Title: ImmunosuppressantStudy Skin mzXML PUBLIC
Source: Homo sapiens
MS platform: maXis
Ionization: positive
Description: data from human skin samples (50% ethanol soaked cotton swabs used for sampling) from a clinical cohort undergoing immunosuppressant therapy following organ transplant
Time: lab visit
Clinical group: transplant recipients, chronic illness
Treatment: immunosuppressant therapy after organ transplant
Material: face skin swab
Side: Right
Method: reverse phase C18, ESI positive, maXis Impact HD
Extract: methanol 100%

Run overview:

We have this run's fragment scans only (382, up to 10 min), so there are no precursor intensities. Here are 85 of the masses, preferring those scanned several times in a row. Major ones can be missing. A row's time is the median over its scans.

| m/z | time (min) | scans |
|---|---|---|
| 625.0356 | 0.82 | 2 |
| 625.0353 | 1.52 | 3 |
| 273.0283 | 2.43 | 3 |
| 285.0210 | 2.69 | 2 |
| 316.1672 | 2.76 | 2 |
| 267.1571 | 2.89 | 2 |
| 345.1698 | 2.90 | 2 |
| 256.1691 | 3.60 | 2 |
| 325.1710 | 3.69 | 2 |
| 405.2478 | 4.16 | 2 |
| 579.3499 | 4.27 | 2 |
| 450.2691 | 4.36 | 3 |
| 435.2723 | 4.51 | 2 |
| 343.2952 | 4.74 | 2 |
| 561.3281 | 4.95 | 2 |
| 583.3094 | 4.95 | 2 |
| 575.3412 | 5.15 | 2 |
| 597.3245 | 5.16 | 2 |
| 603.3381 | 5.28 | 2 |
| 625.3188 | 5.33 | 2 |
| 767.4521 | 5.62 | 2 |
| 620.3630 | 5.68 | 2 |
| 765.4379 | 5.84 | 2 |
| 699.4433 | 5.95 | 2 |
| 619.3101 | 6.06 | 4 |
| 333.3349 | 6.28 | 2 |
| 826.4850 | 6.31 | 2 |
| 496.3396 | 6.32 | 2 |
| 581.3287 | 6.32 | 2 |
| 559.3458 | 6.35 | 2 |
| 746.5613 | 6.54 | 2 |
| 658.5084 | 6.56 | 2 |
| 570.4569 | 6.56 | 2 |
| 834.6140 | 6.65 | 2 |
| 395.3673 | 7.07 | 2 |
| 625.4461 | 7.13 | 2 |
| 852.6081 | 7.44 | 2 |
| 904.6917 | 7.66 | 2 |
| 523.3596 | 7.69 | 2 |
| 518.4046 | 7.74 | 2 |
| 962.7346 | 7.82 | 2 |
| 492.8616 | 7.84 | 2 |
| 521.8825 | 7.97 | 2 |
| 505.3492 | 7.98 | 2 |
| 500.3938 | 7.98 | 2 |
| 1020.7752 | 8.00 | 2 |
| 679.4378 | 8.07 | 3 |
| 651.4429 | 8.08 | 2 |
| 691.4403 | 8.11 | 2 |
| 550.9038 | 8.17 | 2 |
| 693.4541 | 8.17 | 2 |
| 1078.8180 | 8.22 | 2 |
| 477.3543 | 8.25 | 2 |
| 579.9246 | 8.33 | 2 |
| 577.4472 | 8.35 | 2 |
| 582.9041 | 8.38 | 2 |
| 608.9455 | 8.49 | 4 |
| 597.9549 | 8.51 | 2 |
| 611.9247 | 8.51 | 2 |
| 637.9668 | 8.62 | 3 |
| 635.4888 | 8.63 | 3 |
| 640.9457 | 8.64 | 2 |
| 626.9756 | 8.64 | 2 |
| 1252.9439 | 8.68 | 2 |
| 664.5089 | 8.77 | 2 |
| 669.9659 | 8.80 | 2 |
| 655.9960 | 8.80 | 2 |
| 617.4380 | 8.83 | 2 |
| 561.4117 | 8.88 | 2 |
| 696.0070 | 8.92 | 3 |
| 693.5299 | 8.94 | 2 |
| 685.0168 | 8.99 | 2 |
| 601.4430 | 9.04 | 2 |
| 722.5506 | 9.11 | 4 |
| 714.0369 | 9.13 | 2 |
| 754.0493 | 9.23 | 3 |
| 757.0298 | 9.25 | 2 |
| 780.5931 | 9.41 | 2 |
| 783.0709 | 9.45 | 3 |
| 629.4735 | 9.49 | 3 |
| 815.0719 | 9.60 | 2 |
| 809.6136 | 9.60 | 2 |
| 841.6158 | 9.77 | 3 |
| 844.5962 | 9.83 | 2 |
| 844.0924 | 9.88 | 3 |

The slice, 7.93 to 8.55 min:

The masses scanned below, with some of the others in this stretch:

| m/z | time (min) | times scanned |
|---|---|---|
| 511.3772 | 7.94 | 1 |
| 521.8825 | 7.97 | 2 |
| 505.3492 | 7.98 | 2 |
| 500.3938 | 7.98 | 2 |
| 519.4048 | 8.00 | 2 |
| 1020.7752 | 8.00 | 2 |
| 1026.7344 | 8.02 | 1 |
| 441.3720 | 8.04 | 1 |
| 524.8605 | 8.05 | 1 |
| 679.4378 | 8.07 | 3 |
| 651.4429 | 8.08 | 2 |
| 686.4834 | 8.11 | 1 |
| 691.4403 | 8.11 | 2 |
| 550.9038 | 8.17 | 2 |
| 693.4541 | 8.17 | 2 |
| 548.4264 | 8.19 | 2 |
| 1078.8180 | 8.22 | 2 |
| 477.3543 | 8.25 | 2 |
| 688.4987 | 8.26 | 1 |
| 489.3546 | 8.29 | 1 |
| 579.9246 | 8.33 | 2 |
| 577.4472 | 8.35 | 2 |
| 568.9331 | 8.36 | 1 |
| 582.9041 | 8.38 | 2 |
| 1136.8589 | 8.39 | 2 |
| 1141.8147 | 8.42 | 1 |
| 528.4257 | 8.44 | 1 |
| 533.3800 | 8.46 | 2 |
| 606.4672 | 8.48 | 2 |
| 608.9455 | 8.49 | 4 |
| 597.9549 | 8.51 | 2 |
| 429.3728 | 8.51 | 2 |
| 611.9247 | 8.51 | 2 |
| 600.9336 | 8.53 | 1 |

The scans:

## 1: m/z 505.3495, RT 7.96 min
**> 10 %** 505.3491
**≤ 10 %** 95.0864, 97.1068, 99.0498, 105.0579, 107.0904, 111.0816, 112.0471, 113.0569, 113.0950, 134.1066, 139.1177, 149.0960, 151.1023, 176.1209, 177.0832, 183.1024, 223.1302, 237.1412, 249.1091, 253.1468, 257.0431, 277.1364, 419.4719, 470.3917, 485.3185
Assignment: Assigned product ions: 249.1091 C12H18NaO4+, 113.0569 C4H10NaO2+, 95.0864 C7H11+. Tentative composition C28H50NaO6+.

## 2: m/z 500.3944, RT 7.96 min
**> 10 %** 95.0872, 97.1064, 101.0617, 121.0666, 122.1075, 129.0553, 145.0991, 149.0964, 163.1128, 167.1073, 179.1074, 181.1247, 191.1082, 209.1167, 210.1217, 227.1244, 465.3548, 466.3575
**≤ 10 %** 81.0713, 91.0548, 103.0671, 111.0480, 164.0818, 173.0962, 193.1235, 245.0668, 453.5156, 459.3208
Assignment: Assigned product ions: 209.1167 C12H17O3+, 179.1074 C11H15O2+, 167.1073 C10H15O2+, 149.0964 C10H13O+. Tentative composition C28H54NO6+.

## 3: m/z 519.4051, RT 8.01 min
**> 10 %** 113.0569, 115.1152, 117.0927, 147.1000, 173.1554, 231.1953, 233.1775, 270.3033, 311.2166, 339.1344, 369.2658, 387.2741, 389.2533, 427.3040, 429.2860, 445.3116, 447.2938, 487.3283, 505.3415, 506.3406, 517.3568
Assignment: Tentative composition C32H55O5+. This scan alone may not settle the call. Some main peaks are unassigned, so the spectrum may be mixed.

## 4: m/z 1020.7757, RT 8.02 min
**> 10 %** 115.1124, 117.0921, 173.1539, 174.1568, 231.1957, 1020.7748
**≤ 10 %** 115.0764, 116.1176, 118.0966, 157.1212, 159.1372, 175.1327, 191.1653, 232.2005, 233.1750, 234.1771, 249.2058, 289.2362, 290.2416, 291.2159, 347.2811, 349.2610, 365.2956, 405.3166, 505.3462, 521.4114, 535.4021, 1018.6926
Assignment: Tentative composition C52H110NO17+.
Chance of each structure for C52H106O17 [M+NH4]+: CCCCOCC(C)OCC(C)OCC(C)OCC(C)OCC(C)OCC(C)OCC(C)OCC(C)OCC(C)OCC(C)OCC(C)OCC(C)OCC(C)OCC(C)OCC(C)OCC(C)O: 0.48; other: 0.52

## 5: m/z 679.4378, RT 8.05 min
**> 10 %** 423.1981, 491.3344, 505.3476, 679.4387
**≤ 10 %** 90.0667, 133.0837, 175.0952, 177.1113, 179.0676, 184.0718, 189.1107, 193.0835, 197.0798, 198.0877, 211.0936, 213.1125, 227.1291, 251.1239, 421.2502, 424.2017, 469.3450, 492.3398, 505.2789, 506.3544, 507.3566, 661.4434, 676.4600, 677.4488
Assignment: Tentative composition C36H64NaO10+.

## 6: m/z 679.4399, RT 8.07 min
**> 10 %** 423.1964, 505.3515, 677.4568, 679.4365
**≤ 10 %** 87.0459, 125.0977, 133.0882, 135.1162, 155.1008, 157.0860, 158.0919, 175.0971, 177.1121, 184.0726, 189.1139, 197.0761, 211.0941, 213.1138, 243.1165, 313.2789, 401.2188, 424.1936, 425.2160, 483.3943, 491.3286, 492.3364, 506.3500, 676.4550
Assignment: Tentative composition C36H64NaO10+. Another ion of the same compound would help confirm this.

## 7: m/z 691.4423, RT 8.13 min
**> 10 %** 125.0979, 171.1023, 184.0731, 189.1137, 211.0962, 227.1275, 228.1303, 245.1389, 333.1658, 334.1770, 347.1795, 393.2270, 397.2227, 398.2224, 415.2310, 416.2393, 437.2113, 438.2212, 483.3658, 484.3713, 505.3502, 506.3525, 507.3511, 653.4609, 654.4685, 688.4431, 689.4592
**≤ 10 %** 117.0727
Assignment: Fragments: 507.3511 C26H51O9+, 397.2227 C21H33O7+, 245.1389 C12H21O5+, 227.1275 C12H19O4+, 211.0962 C11H15O4+, 171.1023 C9H15O3+. Tentative composition C37H64NaO10+.

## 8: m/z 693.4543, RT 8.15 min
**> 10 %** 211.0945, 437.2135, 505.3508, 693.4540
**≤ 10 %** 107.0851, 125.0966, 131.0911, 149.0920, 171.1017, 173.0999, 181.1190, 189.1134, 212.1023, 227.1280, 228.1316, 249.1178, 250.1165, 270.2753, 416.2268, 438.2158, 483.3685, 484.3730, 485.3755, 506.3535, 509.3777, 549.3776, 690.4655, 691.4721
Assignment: Tentative composition C37H66NaO10+.

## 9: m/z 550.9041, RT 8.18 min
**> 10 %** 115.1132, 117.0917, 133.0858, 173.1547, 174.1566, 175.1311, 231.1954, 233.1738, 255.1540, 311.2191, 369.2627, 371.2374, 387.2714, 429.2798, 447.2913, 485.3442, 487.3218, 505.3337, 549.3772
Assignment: Small ions: 173.1547 C10H21O2+, 117.0917 C6H13O2+. No confident formula. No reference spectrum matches.

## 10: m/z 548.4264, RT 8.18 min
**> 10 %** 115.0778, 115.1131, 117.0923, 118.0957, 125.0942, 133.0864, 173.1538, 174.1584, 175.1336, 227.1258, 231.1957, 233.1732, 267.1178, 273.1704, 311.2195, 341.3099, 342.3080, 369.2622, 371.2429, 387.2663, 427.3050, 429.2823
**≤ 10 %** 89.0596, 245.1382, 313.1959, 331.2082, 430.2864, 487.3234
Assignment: Small ions: 133.0864 C6H13O3+, 89.0596 C4H9O2+. No confident formula. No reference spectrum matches.

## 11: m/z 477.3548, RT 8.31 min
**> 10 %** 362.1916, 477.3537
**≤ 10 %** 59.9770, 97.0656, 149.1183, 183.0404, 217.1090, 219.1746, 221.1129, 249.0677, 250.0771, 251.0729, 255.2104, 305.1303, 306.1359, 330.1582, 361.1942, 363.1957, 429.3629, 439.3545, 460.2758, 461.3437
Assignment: Small ions: 149.1183 C7H17O3+, 97.0656 C6H9O+. No confident formula. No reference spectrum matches.

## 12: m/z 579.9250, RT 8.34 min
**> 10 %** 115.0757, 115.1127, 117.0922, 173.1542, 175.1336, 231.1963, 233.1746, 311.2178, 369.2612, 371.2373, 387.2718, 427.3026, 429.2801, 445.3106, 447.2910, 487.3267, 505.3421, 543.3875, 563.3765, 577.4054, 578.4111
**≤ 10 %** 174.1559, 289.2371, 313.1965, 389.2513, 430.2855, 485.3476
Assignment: Small ions: 173.1542 C10H21O2+, 115.1127 C7H15O+, 115.0757 C6H11O2+. No confident formula. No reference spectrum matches.

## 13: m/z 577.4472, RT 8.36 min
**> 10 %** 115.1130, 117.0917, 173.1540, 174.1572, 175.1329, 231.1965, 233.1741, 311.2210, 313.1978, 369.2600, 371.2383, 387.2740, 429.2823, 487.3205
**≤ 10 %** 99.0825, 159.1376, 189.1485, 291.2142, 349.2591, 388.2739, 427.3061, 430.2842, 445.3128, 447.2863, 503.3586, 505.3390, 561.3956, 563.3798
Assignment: Tentative composition C35H61O6+. This scan alone may not settle the call.

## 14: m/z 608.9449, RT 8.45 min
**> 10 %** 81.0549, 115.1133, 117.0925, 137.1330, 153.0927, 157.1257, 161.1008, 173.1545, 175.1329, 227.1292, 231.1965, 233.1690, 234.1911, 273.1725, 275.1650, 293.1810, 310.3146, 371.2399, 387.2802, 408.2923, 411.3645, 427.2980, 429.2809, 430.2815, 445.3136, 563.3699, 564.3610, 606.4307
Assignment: Small ions: 173.1545 C10H21O2+, 137.1330 C10H17+. No confident formula. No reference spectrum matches.

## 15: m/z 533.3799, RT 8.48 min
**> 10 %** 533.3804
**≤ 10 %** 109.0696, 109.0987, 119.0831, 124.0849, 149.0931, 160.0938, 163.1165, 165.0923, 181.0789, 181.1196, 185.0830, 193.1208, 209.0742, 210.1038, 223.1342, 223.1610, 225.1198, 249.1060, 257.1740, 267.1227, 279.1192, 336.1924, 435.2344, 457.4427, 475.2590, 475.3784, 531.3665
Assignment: Tentative composition C30H54NaO6+. Another ion of the same compound would help confirm this.

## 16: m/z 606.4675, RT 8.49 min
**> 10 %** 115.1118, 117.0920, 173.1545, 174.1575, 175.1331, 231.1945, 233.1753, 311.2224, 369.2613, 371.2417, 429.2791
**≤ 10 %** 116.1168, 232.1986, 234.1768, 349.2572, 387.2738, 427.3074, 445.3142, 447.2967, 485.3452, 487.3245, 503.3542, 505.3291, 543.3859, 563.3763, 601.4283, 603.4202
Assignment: Small ions: 173.1545 C10H21O2+, 117.0920 C6H13O2+. No confident formula. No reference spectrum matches.

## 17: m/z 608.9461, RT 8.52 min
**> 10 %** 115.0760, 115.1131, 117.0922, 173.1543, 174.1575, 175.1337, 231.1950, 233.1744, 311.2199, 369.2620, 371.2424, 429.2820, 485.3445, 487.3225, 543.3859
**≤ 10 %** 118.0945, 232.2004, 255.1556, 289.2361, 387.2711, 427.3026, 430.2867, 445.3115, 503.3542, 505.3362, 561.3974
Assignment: Small ions: 173.1543 C10H21O2+, 115.0760 C6H11O2+. No confident formula. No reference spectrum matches.

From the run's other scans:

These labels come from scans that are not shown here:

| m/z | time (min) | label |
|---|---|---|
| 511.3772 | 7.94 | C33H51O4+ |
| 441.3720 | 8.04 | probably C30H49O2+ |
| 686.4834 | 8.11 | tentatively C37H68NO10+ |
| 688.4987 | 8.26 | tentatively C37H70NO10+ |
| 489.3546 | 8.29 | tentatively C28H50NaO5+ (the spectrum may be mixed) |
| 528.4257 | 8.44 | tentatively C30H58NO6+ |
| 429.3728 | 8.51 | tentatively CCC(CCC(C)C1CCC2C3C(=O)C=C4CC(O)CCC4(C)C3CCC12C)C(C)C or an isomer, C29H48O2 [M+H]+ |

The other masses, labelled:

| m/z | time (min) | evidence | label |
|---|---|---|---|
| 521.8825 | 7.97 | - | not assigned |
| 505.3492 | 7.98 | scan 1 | tentatively C28H50NaO6+ |
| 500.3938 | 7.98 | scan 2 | tentatively C28H54NO6+ |
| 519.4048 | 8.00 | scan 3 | tentatively C32H55O5+ (the spectrum may be mixed) |
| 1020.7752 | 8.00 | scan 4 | tentatively C52H110NO17+ |
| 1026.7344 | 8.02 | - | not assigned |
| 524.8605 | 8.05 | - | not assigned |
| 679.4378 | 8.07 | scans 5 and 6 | tentatively C36H64NaO10+ |
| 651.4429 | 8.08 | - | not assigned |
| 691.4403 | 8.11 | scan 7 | tentatively C37H64NaO10+ |
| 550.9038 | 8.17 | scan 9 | not assigned |
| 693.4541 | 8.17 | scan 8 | tentatively C37H66NaO10+ |
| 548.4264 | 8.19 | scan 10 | not assigned |
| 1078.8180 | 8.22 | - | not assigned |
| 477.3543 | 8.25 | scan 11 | not assigned |
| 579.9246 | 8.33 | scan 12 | not assigned |
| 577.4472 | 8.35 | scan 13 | tentatively C35H61O6+ |
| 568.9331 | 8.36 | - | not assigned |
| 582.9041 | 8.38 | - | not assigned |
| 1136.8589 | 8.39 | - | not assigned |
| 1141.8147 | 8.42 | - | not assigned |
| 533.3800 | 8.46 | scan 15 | tentatively C30H54NaO6+ |
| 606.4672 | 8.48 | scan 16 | not assigned |
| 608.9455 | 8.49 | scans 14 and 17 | not assigned |
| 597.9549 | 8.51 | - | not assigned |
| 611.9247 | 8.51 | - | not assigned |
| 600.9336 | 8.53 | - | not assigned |